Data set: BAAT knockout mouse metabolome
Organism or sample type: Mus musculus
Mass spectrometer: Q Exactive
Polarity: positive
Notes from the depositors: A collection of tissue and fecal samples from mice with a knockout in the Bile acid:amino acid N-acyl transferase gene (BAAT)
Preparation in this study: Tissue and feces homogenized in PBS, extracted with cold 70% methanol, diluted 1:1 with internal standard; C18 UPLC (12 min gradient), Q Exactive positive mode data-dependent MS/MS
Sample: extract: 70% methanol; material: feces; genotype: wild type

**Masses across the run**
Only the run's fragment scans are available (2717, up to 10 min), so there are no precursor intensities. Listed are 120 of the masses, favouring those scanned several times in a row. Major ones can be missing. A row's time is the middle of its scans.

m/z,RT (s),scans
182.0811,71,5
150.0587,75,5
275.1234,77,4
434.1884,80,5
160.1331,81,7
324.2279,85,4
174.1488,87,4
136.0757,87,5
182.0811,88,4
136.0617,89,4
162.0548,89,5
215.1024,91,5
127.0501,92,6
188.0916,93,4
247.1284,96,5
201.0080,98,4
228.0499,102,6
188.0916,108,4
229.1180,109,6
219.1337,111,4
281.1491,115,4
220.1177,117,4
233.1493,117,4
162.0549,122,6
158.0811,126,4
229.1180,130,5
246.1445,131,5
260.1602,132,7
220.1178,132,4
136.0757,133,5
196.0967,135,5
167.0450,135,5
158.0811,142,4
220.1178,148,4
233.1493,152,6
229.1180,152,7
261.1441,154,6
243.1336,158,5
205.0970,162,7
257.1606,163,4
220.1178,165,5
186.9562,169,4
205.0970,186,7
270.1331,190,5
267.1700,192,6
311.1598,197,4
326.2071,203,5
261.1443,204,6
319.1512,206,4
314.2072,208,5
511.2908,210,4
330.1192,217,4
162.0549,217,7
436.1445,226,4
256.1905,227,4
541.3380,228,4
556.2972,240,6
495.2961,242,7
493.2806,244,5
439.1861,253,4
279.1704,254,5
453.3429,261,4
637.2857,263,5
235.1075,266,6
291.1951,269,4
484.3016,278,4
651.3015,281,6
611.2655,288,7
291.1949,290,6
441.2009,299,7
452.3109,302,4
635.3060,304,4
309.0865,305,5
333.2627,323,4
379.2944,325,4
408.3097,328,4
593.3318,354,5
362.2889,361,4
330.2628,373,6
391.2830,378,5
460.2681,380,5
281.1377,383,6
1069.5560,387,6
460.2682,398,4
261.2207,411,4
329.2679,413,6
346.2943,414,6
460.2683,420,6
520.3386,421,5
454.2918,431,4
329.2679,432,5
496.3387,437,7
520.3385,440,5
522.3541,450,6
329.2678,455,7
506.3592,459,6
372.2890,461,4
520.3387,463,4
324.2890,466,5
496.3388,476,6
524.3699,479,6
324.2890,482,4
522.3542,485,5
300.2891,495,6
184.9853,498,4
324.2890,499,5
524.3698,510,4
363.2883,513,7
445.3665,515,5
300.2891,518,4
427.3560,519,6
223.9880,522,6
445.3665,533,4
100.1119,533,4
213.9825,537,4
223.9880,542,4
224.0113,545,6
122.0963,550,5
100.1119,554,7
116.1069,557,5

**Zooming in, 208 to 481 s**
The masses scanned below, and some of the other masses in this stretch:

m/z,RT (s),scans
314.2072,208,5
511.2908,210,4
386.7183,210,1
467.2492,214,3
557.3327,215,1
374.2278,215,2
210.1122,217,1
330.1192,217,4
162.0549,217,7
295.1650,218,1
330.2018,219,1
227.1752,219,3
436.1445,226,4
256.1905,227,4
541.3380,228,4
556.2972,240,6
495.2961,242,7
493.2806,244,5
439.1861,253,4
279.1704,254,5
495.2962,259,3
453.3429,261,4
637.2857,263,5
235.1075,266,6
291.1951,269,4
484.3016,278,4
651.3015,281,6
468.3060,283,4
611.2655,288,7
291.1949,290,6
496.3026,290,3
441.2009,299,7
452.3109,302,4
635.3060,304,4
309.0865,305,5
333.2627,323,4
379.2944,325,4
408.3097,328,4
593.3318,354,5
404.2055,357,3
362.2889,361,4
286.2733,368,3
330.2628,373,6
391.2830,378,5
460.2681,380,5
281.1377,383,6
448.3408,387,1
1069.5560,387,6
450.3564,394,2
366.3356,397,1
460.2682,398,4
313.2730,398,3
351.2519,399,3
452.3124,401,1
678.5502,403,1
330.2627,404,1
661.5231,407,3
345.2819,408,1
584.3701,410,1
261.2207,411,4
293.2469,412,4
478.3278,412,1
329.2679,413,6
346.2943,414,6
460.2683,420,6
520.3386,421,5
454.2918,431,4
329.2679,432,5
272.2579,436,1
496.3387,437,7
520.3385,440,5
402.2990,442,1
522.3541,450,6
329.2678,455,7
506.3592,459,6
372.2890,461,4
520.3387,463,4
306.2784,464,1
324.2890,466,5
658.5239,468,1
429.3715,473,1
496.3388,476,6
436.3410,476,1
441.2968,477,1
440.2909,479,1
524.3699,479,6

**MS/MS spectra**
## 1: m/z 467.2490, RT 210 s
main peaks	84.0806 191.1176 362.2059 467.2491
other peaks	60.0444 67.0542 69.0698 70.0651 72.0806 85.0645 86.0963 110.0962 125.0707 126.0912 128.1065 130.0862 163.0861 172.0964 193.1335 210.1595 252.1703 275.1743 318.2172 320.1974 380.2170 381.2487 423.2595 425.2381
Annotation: Best ion formula, uncertain: C22H35N4O7+. Estimated probability 0.66. Likely class: Carboxylic acids and derivatives.
Annotated peaks:
- 60.0444: C2H6NO+
- 67.0542: C5H7+
- 69.0698: C5H9+
- 70.0651: C4H8N+
- 72.0806: C4H10N+
- 84.0806: C5H10N+
- 85.0645: C5H9O+
- 86.0963: C5H12N+
- 110.0962: C7H12N+
- 125.0707: C6H9N2O+
- 126.0912: C7H12NO+
- 128.1065: C7H14NO+
- 130.0862: C6H12NO2+
- 163.0861: C9H11N2O+
- 172.0964: C8H14NO3+
- 191.1176: C11H15N2O+
- 193.1335: C11H17N2O+
- 210.1595: C11H20N3O+
- 252.1703: C13H22N3O2+
- 275.1743: C16H23N2O2+
- 318.2172: C18H28N3O2+
- 362.2059: C19H28N3O4+
- 380.2170: C19H30N3O5+ (loss of C3H5NO2)
- 381.2487: C19H33N4O4+ (loss of C3H2O3)
- 423.2595: C21H35N4O5+ (loss of CO2)
- 425.2381: C20H33N4O6+ (loss of C2H2O)
- 467.2491: precursor
Possible structures for C22H34N4O7 [M+H]+ (probability):
- CC(=O)NC(CCCCN=c1ccn(CCCCC(NC(C)=O)C(=O)O)c(C)c1O)C(=O)O: 0.11
- something else: 0.89

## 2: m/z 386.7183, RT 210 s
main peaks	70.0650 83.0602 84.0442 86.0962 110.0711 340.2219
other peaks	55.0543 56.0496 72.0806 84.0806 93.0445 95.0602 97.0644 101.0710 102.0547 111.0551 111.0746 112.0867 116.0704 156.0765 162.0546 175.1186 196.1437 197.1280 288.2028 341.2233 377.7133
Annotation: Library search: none. No confident formula. By mass alone: 156.0765 C6H10N3O2+, 112.0867 C5H10N3+, 110.0711 C5H8N3+, 95.0602 C5H7N2+, 93.0445 C5H5N2+, 86.0962 C5H12N+, 84.0806 C5H10N+, 84.0442 C4H6NO+, 83.0602 C4H7N2+, 70.0650 C4H8N+. Possible markers: 110.0711 (histidine immonium), 86.0962 (leucine or isoleucine immonium), 84.0442 (glutamate or glutamine fragment).

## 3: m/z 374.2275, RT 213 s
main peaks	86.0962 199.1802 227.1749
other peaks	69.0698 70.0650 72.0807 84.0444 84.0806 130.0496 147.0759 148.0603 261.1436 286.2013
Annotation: [M+H]+ of C17H31N3O6; a weak lead is Ile-Ile-Glu, CCC(C)C(N)C(=O)NC(C(=O)NC(CCC(=O)O)C(=O)O)C(C)CC or something close to it. Estimated probability 0.51.
Annotated peaks:
- 69.0698: C5H9+
- 72.0807: C4H10N+
- 84.0806: C5H10N+
- 86.0962: C5H12N+
- 130.0496: C5H8NO3+
- 148.0603: C5H10NO4+
- 199.1802: C11H23N2O+
- 227.1749: C12H23N2O2+
- 261.1436: C11H21N2O5+
Possible structures for C17H31N3O6 [M+H]+ (probability):
- Ile-Ile-Glu, CCC(C)C(N)C(=O)NC(C(=O)NC(CCC(=O)O)C(=O)O)C(C)CC: 0.17
- Leu-Leu-Glu, CC(C)CC(N)C(=O)NC(CC(C)C)C(=O)NC(CCC(=O)O)C(=O)O: 0.10
- Ile-Leu-Glu, CCC(C)C(N)C(=O)NC(CC(C)C)C(=O)NC(CCC(=O)O)C(=O)O: 0.07
- Leu-Ile-Glu, CCC(C)C(NC(=O)C(N)CC(C)C)C(=O)NC(CCC(=O)O)C(=O)O: 0.05
- something else: 0.61

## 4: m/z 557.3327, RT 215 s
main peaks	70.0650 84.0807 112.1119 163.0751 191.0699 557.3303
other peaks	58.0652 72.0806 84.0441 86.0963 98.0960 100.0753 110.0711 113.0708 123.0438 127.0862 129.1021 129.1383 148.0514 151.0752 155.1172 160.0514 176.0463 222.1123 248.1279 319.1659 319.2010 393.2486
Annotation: Ion C30H45N4O6+, likely [M+H]+ of C30H44N4O6; structure open. Estimated probability 0.82.
Annotated peaks:
- 58.0652: C3H8N+
- 70.0650: C4H8N+
- 72.0806: C4H10N+
- 84.0441: C4H6NO+
- 84.0807: C5H10N+
- 86.0963: C5H12N+
- 98.0960: C6H12N+
- 110.0711: C5H8N3+
- 112.1119: C7H14N+
- 123.0438: C7H7O2+
- 129.1383: C7H17N2+
- 151.0752: C9H11O2+
- 155.1172: C8H15N2O+
- 163.0751: C10H11O2+
- 191.0699: C11H11O3+
- 222.1123: C12H16NO3+
- 248.1279: C14H18NO3+
- 557.3303: precursor
Possible structures for C30H44N4O6 [M+H]+ (probability):
- COc1ccc(C=CC(=O)NCCCNCCCCN(CCCN)C(=O)CCc2ccc(O)c(O)c2)cc1OC (in silico): 0.06
- COc1ccc(C=CC(=O)NCCCNCCCCNCCCNC(=O)CCc2ccc(O)c(O)c2)cc1OC (in silico): 0.05
- something else: 0.89

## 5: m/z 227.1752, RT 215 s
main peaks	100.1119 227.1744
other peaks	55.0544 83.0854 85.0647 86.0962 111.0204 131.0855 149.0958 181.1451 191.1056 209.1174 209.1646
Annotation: Best ion formula, uncertain: C12H23N2O2+. Estimated probability 0.86.
Annotated peaks:
- 55.0544: C4H7+
- 83.0854: C6H11+
- 85.0647: C5H9O+
- 86.0962: C5H12N+
- 100.1119: C6H14N+
- 209.1646: C12H21N2O+ (loss of H2O)
- 227.1744: precursor

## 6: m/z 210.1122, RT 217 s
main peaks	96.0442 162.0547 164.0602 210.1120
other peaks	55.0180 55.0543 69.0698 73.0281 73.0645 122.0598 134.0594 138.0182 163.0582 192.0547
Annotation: Best ion formula, uncertain: C11H16NO3+. Estimated probability 0.76.
Annotated peaks:
- 69.0698: C5H9+
- 73.0281: C3H5O2+
- 73.0645: C4H9O+
- 96.0442: C5H6NO+
- 162.0547: C9H8NO2+
- 210.1120: precursor
Possible structures for C11H15NO3 [M+H]+ (probability):
- 2-(3-hydroxypyridin-1-ium-1-yl)-4-methylpentanoate, CC(C)CC(C(=O)[O-])[n+]1cccc(O)c1: 0.14
- something else: 0.86

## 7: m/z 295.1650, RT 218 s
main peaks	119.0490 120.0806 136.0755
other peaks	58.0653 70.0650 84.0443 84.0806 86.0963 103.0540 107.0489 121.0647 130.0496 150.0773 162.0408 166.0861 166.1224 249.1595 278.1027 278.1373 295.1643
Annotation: Ion C15H23N2O4+, likely [M+H]+ of C15H22N2O4; structure open. Estimated probability 0.98. Likely class: Carboxylic acids and derivatives.
Annotated peaks:
- 84.0443: C4H6NO+
- 84.0806: C5H10N+
- 86.0963: C5H12N+
- 119.0490: C8H7O+
- 120.0806: C8H10N+
- 136.0755: C8H10NO+
- 166.0861: C9H12NO2+
- 295.1643: precursor
Possible structures for C15H22N2O4 [M+H]+ (probability):
- H-Tyr-Leu-OH, CC(C)CC(NC(=O)C(N)Cc1ccc(O)cc1)C(=O)O: 0.11
- H-Tyr-Ile-OH, CCC(C)C(NC(=O)C(N)Cc1ccc(O)cc1)C(=O)O: 0.07
- something else: 0.82

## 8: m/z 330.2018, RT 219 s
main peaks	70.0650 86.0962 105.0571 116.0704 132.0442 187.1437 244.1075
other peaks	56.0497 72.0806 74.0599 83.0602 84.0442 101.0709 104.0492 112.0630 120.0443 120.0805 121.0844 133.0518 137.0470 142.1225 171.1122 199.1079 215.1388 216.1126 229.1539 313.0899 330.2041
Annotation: Ion C15H28N3O5+, likely [M+H]+ of C15H27N3O5; structure open. Estimated probability 0.95. Likely class: Carboxylic acids and derivatives.
Annotated peaks:
- 70.0650: C4H8N+
- 74.0599: C3H8NO+
- 86.0962: C5H12N+
- 101.0709: C4H9N2O+
- 104.0492: C7H6N+
- 105.0571: C7H7N+•
- 116.0704: C5H10NO2+
- 120.0805: C8H10N+
- 132.0442: C8H6NO+
- 137.0470: C7H7NO2+•
- 187.1437: C9H19N2O2+
- 215.1388: C10H19N2O3+
- 216.1126: C12H14N3O+
- 229.1539: C11H21N2O3+
- 330.2041: precursor
Possible structures for C15H27N3O5 [M+H]+ (probability):
- Thr-Leu-Pro, CC(C)CC(NC(=O)C(N)C(C)O)C(=O)N1CCCC1C(=O)O: 0.09
- Thr-Ile-Pro, CCC(C)C(NC(=O)C(N)C(C)O)C(=O)N1CCCC1C(=O)O: 0.09
- something else: 0.82

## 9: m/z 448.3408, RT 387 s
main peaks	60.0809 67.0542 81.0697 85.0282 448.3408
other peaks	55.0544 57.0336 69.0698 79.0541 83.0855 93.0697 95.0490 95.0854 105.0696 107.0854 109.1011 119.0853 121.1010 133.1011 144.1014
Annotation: CAR 20:4, C27H45NO4, [M+H]+ (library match). Double-bond position and branching are not determined. Compound class: acylcarnitine.
Annotated peaks:
- 55.0544: C4H7+
- 57.0336: C3H5O+
- 60.0809: C3H10N+
- 67.0542: C5H7+
- 69.0698: C5H9+
- 79.0541: C6H7+
- 81.0697: C6H9+
- 83.0855: C6H11+
- 85.0282: C4H5O2+
- 93.0697: C7H9+
- 95.0854: C7H11+
- 105.0696: C8H9+
- 107.0854: C8H11+
- 109.1011: C8H13+
- 119.0853: C9H11+
- 121.1010: C9H13+
- 133.1011: C10H13+
- 144.1014: C7H14NO2+
- 448.3408: precursor

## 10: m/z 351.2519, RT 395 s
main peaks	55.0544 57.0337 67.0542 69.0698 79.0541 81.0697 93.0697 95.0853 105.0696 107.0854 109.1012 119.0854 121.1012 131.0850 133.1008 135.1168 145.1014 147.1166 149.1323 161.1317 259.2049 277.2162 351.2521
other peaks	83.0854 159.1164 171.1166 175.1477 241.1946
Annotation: Composition C21H35O4+; not identified further. Estimated probability 1.00.
Annotated peaks:
- 55.0544: C4H7+
- 57.0337: C3H5O+
- 67.0542: C5H7+
- 69.0698: C5H9+
- 79.0541: C6H7+
- 81.0697: C6H9+
- 83.0854: C6H11+
- 93.0697: C7H9+
- 95.0853: C7H11+
- 105.0696: C8H9+
- 107.0854: C8H11+
- 109.1012: C8H13+
- 119.0854: C9H11+
- 121.1012: C9H13+
- 131.0850: C10H11+
- 133.1008: C10H13+
- 135.1168: C10H15+
- 145.1014: C11H13+
- 147.1166: C11H15+
- 149.1323: C11H17+
- 159.1164: C12H15+
- 161.1317: C12H17+
- 171.1166: C13H15+
- 175.1477: C13H19+
- 241.1946: C18H25+
- 259.2049: C18H27O+ (loss of C3H8O3)
- 277.2162: C18H29O2+ (loss of C3H6O2)
- 351.2521: precursor

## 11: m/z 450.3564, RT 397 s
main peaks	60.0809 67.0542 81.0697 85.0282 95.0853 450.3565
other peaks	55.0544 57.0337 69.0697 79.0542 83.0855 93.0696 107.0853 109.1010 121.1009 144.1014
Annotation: acylcarnitine; CAR 20:3; C27H47NO4; [M+H]+.
Annotated peaks:
- 55.0544: C4H7+
- 60.0809: C3H10N+
- 67.0542: C5H7+
- 69.0697: C5H9+
- 79.0542: C6H7+
- 81.0697: C6H9+
- 85.0282: C4H5O2+
- 95.0853: C7H11+
- 109.1010: C8H13+
- 144.1014: C7H14NO2+
- 450.3565: precursor

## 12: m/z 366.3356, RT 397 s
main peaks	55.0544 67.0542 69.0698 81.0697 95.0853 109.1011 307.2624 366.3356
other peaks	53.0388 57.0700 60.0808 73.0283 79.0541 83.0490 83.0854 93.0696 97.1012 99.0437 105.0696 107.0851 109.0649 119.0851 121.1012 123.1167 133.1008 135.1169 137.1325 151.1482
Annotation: Composition C23H44NO2+; not identified further. Estimated probability 1.00.
Annotated peaks:
- 55.0544: C4H7+
- 57.0700: C4H9+
- 67.0542: C5H7+
- 69.0698: C5H9+
- 79.0541: C6H7+
- 81.0697: C6H9+
- 83.0854: C6H11+
- 93.0696: C7H9+
- 95.0853: C7H11+
- 99.0437: C5H7O2+
- 105.0696: C8H9+
- 107.0851: C8H11+
- 109.1011: C8H13+
- 121.1012: C9H13+
- 123.1167: C9H15+
- 307.2624: C20H35O2+ (loss of C3H9N)
- 366.3356: precursor

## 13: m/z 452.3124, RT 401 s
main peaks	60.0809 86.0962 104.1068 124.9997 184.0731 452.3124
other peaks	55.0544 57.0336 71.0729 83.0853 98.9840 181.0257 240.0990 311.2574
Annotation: Ion C22H47NO6P+, likely [M+H]+ of C22H46NO6P; structure open. Estimated probability 0.98. Likely class: Glycerophospholipids.
Annotated peaks:
- 60.0809: C3H10N+
- 86.0962: C5H12N+
- 98.9840: H4O4P+
- 104.1068: C5H14NO+
- 124.9997: C2H6O4P+
- 181.0257: C5H10O5P+
- 184.0731: C5H15NO4P+
- 240.0990: C8H19NO5P+
- 452.3124: precursor

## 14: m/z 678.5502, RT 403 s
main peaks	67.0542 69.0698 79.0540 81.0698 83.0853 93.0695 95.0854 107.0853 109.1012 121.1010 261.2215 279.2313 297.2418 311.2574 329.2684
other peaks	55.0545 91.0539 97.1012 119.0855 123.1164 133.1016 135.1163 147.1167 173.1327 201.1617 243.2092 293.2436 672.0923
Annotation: Ion C37H76NO9+, likely [M+NH4]+ of C37H72O9; structure open. Estimated probability 0.89. Likely class: Fatty Acyls.
Annotated peaks:
- 55.0545: C4H7+
- 67.0542: C5H7+
- 69.0698: C5H9+
- 79.0540: C6H7+
- 81.0698: C6H9+
- 83.0853: C6H11+
- 91.0539: C7H7+
- 93.0695: C7H9+
- 95.0854: C7H11+
- 97.1012: C7H13+
- 107.0853: C8H11+
- 109.1012: C8H13+
- 119.0855: C9H11+
- 121.1010: C9H13+
- 123.1164: C9H15+
- 133.1016: C10H13+
- 135.1163: C10H15+
- 147.1167: C11H15+
- 173.1327: C13H17+
- 261.2215: C18H29O+
- 279.2313: C18H31O2+
- 297.2418: C18H33O3+
- 311.2574: C19H35O3+
- 329.2684: C19H37O4+

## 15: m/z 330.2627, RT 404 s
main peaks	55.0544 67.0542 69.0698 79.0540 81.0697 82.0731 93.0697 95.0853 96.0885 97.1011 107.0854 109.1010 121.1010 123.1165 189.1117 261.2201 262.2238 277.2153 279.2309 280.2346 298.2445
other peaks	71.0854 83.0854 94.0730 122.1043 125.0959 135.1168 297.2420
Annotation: Ion C18H36NO4+, likely [M+NH4]+ of C18H32O4; structure open. Estimated probability 0.76.
Annotated peaks:
- 55.0544: C4H7+
- 67.0542: C5H7+
- 69.0698: C5H9+
- 71.0854: C5H11+
- 79.0540: C6H7+
- 81.0697: C6H9+
- 83.0854: C6H11+
- 93.0697: C7H9+
- 95.0853: C7H11+
- 97.1011: C7H13+
- 107.0854: C8H11+
- 109.1010: C8H13+
- 121.1010: C9H13+
- 123.1165: C9H15+
- 125.0959: C8H13O+
- 135.1168: C10H15+
- 189.1117: C9H17O4+
- 277.2153: C18H29O2+ (loss of 2 H2O + NH3)

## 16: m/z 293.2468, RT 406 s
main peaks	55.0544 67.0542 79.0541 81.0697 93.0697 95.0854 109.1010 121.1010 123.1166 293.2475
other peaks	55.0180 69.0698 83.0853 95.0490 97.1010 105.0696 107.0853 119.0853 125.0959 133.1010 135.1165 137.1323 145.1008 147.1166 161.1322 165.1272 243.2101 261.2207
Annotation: Tentatively the lipid FA 18:3 methyl ester (C19H32O2, [M+H]+). Estimated probability 0.59.
Annotated peaks:
- 55.0180: C3H3O+
- 55.0544: C4H7+
- 67.0542: C5H7+
- 69.0698: C5H9+
- 79.0541: C6H7+
- 81.0697: C6H9+
- 83.0853: C6H11+
- 93.0697: C7H9+
- 95.0490: C6H7O+
- 95.0854: C7H11+
- 97.1010: C7H13+
- 105.0696: C8H9+
- 107.0853: C8H11+
- 109.1010: C8H13+
- 119.0853: C9H11+
- 121.1010: C9H13+
- 123.1166: C9H15+
- 125.0959: C8H13O+
- 133.1010: C10H13+
- 135.1165: C10H15+
- 137.1323: C10H17+
- 145.1008: C11H13+
- 147.1166: C11H15+
- 161.1322: C12H17+
- 165.1272: C11H17O+
- 243.2101: C18H27+
- 261.2207: C18H29O+ (loss of CH4O)
- 293.2475: precursor

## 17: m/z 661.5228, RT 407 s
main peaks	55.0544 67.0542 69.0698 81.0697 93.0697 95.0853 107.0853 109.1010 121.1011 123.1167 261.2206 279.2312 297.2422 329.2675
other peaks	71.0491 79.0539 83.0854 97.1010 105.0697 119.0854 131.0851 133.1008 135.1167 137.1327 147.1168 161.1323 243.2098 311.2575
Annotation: Comes out with scan 14, and together they fit one molecule, C37H72O9, as [M+NH4]+ there and [M+H]+ here. So this ion is probably C37H73O9+.
Annotated peaks:
- 55.0544: C4H7+
- 67.0542: C5H7+
- 69.0698: C5H9+
- 71.0491: C4H7O+
- 79.0539: C6H7+
- 81.0697: C6H9+
- 83.0854: C6H11+
- 93.0697: C7H9+
- 95.0853: C7H11+
- 97.1010: C7H13+
- 105.0697: C8H9+
- 107.0853: C8H11+
- 109.1010: C8H13+
- 119.0854: C9H11+
- 121.1011: C9H13+
- 123.1167: C9H15+
- 131.0851: C10H11+
- 133.1008: C10H13+
- 135.1167: C10H15+
- 137.1327: C10H17+
- 147.1168: C11H15+
- 161.1323: C12H17+
- 243.2098: C18H27+
- 261.2206: C18H29O+
- 279.2312: C18H31O2+
- 297.2422: C18H33O3+
- 311.2575: C19H35O3+
- 329.2675: C19H37O4+

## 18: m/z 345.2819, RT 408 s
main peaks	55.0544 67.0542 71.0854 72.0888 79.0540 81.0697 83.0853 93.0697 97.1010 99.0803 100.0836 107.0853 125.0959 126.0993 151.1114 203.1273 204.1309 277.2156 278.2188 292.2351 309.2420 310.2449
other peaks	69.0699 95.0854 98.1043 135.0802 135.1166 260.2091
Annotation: Ion C19H38NO4+, likely [M+NH4]+ of C19H34O4; structure open. Estimated probability 0.81. Likely class: Fatty Acyls. The selected precursor is its M+1 isotope peak.

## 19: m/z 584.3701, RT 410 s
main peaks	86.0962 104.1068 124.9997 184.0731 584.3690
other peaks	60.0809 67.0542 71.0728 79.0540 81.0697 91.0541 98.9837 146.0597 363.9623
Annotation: Best ion formula, uncertain: C31H55NO7P+. Estimated probability 0.78. Likely class: Glycerophospholipids.
Annotated peaks:
- 60.0809: C3H10N+
- 67.0542: C5H7+
- 86.0962: C5H12N+
- 104.1068: C5H14NO+
- 124.9997: C2H6O4P+
- 184.0731: C5H15NO4P+
- 584.3690: precursor

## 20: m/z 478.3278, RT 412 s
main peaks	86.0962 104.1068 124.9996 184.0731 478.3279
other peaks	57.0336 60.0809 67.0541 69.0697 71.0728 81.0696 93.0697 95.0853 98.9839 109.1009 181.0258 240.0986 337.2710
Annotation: Tentatively the lipid LPC O-16:2 (C24H48NO6P, [M+H]+). Estimated probability 0.51.
Annotated peaks:
- 60.0809: C3H10N+
- 86.0962: C5H12N+
- 98.9839: H4O4P+
- 104.1068: C5H14NO+
- 124.9996: C2H6O4P+
- 181.0258: C5H10O5P+
- 184.0731: C5H15NO4P+
- 240.0986: C8H19NO5P+
- 478.3279: precursor

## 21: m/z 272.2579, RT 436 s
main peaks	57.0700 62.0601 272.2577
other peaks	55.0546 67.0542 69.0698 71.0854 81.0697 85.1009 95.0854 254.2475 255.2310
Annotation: Putatively Myristoyl Ethanolamide (C16H33NO2, [M+H]+): CCCCCCCCCCCCCC(=O)NCCO Chain isomers are possible. Belongs to Organic nitrogen compounds / Organonitrogen compounds.
Annotated peaks:
- 57.0700: C4H9+
- 62.0601: C2H8NO+
- 67.0542: C5H7+
- 69.0698: C5H9+
- 71.0854: C5H11+
- 81.0697: C6H9+
- 85.1009: C6H13+
- 95.0854: C7H11+
- 254.2475: C16H32NO+ (loss of H2O)
- 272.2577: precursor

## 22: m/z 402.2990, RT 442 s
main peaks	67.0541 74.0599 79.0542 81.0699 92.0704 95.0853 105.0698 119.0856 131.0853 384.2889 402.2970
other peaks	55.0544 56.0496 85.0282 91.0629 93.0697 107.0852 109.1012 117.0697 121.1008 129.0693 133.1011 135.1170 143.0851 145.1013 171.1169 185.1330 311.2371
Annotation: Composition C25H40NO3+; not identified further. Estimated probability 1.00.
Annotated peaks:
- 55.0544: C4H7+
- 56.0496: C3H6N+
- 67.0541: C5H7+
- 74.0599: C3H8NO+
- 79.0542: C6H7+
- 81.0699: C6H9+
- 85.0282: C4H5O2+
- 92.0704: C3H10NO2+
- 93.0697: C7H9+
- 95.0853: C7H11+
- 105.0698: C8H9+
- 107.0852: C8H11+
- 109.1012: C8H13+
- 117.0697: C9H9+
- 119.0856: C9H11+
- 121.1008: C9H13+
- 129.0693: C10H9+
- 131.0853: C10H11+
- 133.1011: C10H13+
- 135.1170: C10H15+
- 143.0851: C11H11+
- 145.1013: C11H13+
- 171.1169: C13H15+
- 185.1330: C14H17+
- 311.2371: C22H31O+ (loss of C3H9NO2)
- 384.2889: C25H38NO2+ (loss of H2O)
- 402.2970: precursor

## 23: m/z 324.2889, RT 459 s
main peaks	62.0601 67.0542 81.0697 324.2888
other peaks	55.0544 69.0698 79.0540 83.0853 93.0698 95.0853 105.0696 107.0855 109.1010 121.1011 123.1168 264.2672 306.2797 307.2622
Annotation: [M+H]+ of NAE 18:2, C20H37NO2. Estimated probability 0.99.
Annotated peaks:
- 55.0544: C4H7+
- 62.0601: C2H8NO+
- 67.0542: C5H7+
- 69.0698: C5H9+
- 79.0540: C6H7+
- 81.0697: C6H9+
- 95.0853: C7H11+
- 109.1010: C8H13+
- 324.2888: precursor

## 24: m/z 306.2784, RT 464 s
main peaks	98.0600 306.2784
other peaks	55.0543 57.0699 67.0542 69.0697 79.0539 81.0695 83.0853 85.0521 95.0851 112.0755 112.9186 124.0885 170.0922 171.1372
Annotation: Elutes with scan 23, and together they fit one molecule, C20H37NO2, as [M+H]+ there and [M+H-H2O]+ here. So this ion is probably C20H36NO+.
Annotated peaks:
- 55.0543: C4H7+
- 57.0699: C4H9+
- 67.0542: C5H7+
- 69.0697: C5H9+
- 79.0539: C6H7+
- 81.0695: C6H9+
- 83.0853: C6H11+
- 95.0851: C7H11+
- 98.0600: C5H8NO+
- 112.0755: C6H10NO+
- 306.2784: precursor

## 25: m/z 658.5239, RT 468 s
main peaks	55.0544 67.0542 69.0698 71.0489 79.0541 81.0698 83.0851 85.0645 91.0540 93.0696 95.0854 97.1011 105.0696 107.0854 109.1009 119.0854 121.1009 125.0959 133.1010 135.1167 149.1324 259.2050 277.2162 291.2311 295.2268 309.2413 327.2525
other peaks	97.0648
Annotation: Ion C37H72NO8+, likely [M+NH4]+ of C37H68O8; structure open. Estimated probability 0.93.
Annotated peaks:
- 55.0544: C4H7+
- 67.0542: C5H7+
- 69.0698: C5H9+
- 71.0489: C4H7O+
- 79.0541: C6H7+
- 81.0698: C6H9+
- 83.0851: C6H11+
- 85.0645: C5H9O+
- 91.0540: C7H7+
- 93.0696: C7H9+
- 95.0854: C7H11+
- 97.0648: C6H9O+
- 97.1011: C7H13+
- 105.0696: C8H9+
- 107.0854: C8H11+
- 109.1009: C8H13+
- 119.0854: C9H11+
- 121.1009: C9H13+
- 125.0959: C8H13O+
- 133.1010: C10H13+
- 135.1167: C10H15+
- 149.1324: C11H17+
- 259.2050: C18H27O+
- 277.2162: C18H29O2+
- 291.2311: C19H31O2+
- 295.2268: C18H31O3+
- 309.2413: C19H33O3+
- 327.2525: C19H35O4+

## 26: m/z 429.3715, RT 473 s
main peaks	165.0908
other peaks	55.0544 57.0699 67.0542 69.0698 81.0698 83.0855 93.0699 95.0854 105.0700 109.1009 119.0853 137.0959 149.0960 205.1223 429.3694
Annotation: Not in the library, but it fragments like alpha-TOCHOPHERYL ACETATE (CC(=O)Oc1c(C)c(C)c2c(c1C)CCC(C)(CCCC(C)CCCC(C)CCCC(C)C)O2) offset by -44.0262 = -C2H4O. Likely C29H48O2, observed as [M+H]+. Treat the relationship as a lead only.
Annotated peaks:
- 55.0544: C4H7+
- 57.0699: C4H9+
- 67.0542: C5H7+
- 69.0698: C5H9+
- 81.0698: C6H9+
- 83.0855: C6H11+
- 93.0699: C7H9+
- 95.0854: C7H11+
- 105.0700: C8H9+
- 109.1009: C8H13+
- 119.0853: C9H11+
- 137.0959: C9H13O+
- 149.0960: C10H13O+
- 165.0908: C10H13O2+
- 429.3694: precursor

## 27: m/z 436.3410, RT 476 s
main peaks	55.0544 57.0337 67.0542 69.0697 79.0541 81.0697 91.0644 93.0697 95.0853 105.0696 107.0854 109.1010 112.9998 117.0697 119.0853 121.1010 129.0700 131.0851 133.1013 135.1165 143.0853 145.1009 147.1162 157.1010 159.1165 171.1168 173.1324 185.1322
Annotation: Composition C26H46NO4+; not identified further. Estimated probability 0.99.
Annotated peaks:
- 55.0544: C4H7+
- 57.0337: C3H5O+
- 67.0542: C5H7+
- 69.0697: C5H9+
- 79.0541: C6H7+
- 81.0697: C6H9+
- 93.0697: C7H9+
- 95.0853: C7H11+
- 105.0696: C8H9+
- 107.0854: C8H11+
- 109.1010: C8H13+
- 117.0697: C9H9+
- 119.0853: C9H11+
- 121.1010: C9H13+
- 129.0700: C10H9+
- 131.0851: C10H11+
- 133.1013: C10H13+
- 135.1165: C10H15+
- 143.0853: C11H11+
- 145.1009: C11H13+
- 147.1162: C11H15+
- 157.1010: C12H13+
- 159.1165: C12H15+
- 171.1168: C13H15+
- 173.1324: C13H17+
- 185.1322: C14H17+

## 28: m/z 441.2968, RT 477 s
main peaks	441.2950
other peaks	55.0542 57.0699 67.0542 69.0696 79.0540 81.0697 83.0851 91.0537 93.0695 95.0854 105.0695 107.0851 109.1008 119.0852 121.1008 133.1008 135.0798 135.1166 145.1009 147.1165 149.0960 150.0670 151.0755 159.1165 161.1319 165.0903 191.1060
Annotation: Tentatively the lipid MG 23:5 (C26H42O4, [M+Na]+). Another ion of the same compound would help confirm this. Estimated probability 0.59.
Annotated peaks:
- 55.0542: C4H7+
- 57.0699: C4H9+
- 67.0542: C5H7+
- 69.0696: C5H9+
- 79.0540: C6H7+
- 81.0697: C6H9+
- 83.0851: C6H11+
- 91.0537: C7H7+
- 93.0695: C7H9+
- 95.0854: C7H11+
- 105.0695: C8H9+
- 107.0851: C8H11+
- 109.1008: C8H13+
- 119.0852: C9H11+
- 121.1008: C9H13+
- 133.1008: C10H13+
- 135.0798: C9H11O+
- 135.1166: C10H15+
- 145.1009: C11H13+
- 147.1165: C11H15+
- 149.0960: C10H13O+
- 150.0670: C9H10O2+•
- 151.0755: C9H11O2+
- 159.1165: C12H15+
- 161.1319: C12H17+
- 165.0903: C10H13O2+
- 191.1060: C12H15O2+
- 441.2950: precursor

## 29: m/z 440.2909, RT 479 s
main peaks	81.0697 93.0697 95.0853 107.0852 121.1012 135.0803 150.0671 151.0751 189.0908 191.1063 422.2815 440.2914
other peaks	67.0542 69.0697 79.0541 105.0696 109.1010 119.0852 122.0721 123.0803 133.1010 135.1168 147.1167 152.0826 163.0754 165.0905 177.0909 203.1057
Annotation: Ion C24H43NO4P+; neutral C24H42NO4P, RDBE 5; structure open.
Annotated peaks:
- 67.0542: C5H7+
- 69.0697: C5H9+
- 79.0541: C6H7+
- 81.0697: C6H9+
- 93.0697: C7H9+
- 95.0853: C7H11+
- 105.0696: C8H9+
- 107.0852: C8H11+
- 109.1010: C8H13+
- 119.0852: C9H11+
- 121.1012: C9H13+
- 123.0803: C8H11O+
- 133.1010: C10H13+
- 135.0803: C9H11O+
- 135.1168: C10H15+
- 147.1167: C11H15+
- 422.2815: C24H41NO3P+ (loss of H2O)
- 440.2914: precursor

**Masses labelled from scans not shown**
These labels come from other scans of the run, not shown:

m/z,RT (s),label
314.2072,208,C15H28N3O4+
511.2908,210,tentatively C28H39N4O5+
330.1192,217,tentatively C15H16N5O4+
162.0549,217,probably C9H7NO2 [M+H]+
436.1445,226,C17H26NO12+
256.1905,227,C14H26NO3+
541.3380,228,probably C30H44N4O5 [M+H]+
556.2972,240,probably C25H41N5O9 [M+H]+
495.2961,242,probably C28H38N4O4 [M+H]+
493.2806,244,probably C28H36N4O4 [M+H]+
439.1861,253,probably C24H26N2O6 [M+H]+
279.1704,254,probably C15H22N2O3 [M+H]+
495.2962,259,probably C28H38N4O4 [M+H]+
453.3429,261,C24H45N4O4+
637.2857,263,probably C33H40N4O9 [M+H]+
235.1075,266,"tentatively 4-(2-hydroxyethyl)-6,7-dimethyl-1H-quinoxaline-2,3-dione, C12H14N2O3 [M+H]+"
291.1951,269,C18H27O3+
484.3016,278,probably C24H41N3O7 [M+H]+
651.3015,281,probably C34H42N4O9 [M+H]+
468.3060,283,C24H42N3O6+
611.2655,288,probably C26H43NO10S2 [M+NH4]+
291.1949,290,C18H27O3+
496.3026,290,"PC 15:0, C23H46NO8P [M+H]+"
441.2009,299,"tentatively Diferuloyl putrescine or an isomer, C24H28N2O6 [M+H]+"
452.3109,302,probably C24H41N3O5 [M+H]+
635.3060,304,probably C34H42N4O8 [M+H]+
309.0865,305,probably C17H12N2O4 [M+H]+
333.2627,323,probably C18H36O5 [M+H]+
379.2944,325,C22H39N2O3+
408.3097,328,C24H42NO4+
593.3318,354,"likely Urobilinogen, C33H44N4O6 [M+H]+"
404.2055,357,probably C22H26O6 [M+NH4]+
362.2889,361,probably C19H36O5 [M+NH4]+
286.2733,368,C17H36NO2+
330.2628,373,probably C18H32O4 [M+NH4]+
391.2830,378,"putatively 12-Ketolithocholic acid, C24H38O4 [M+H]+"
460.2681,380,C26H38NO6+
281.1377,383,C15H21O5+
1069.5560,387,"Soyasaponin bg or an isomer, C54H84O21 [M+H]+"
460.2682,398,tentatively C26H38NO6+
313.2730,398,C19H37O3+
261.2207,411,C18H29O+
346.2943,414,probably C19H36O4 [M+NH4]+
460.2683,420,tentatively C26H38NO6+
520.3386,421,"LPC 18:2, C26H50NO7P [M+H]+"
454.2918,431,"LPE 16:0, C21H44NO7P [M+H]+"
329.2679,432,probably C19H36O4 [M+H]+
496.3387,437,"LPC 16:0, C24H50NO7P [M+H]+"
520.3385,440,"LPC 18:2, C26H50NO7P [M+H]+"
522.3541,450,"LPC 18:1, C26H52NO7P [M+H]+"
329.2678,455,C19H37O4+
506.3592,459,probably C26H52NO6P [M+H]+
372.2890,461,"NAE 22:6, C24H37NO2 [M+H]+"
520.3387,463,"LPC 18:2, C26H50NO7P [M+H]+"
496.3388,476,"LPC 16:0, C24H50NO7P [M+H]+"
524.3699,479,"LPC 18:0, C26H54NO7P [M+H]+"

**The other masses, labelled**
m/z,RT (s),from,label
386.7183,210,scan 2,unlabelled
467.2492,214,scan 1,tentatively C22H35N4O7+
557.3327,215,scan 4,probably C30H44N4O6 [M+H]+
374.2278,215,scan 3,"tentatively Ile-Ile-Glu or an isomer, C17H31N3O6 [M+H]+"
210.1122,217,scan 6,tentatively C11H16NO3+
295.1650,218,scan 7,probably C15H22N2O4 [M+H]+
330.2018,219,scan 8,probably C15H27N3O5 [M+H]+
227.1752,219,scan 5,tentatively C12H23N2O2+
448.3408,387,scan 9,"putatively CAR 20:4, C27H45NO4 [M+H]+"
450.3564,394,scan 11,"CAR 20:3, C27H47NO4 [M+H]+"
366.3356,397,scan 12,C23H44NO2+
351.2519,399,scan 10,C21H35O4+
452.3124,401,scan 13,probably C22H46NO6P [M+H]+
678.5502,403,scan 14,probably C37H72O9 [M+NH4]+
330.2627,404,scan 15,probably C18H32O4 [M+NH4]+
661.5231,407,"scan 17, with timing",probably [M+H]+ of the molecule that gives 678.5502 (C37H72O9)
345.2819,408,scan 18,perhaps an isotope peak of C19H38NO4+
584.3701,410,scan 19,tentatively C31H55NO7P+
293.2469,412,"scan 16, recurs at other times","tentatively FA 18:3 methyl ester, C19H32O2 [M+H]+ (perhaps background, or a peak's tail)"
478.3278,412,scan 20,"tentatively LPC O-16:2, C24H48NO6P [M+H]+"
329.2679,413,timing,probably [M+H]+ of the molecule that gives 346.2943 (C19H36O4)
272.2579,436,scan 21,"putatively Myristoyl Ethanolamide or an isomer, C16H33NO2 [M+H]+"
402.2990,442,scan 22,C25H40NO3+
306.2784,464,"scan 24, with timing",probably [M+H-H2O]+ of the molecule that gives 324.2890 (NAE 18:2)
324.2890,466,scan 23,"NAE 18:2, C20H37NO2 [M+H]+"
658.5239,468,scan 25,probably C37H68O8 [M+NH4]+
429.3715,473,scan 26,probably C29H48O2 [M+H]+
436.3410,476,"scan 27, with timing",probably [M+NH4]+ of the molecule that gives 441.2968 (tentatively MG 23:5)
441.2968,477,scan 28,"tentatively MG 23:5, C26H42O4 [M+Na]+"
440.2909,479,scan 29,C24H43NO4P+

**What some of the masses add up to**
- At 403 s, 2 masses probably come from one molecule, C37H72O9: 678.5502 [M+NH4]+ and 661.5231 [M+H]+.
- At 414 s, 2 masses probably come from one molecule, C19H36O4: 346.2943 [M+NH4]+ and 329.2679 [M+H]+.
- At 466 s, 2 masses probably come from one molecule, NAE 18:2 (C20H37NO2): 324.2890 [M+H]+ and 306.2784 [M+H-H2O]+.
- At 477 s, 2 masses probably come from one molecule, tentatively MG 23:5 (C26H42O4): 441.2968 [M+Na]+ and 436.3410 [M+NH4]+.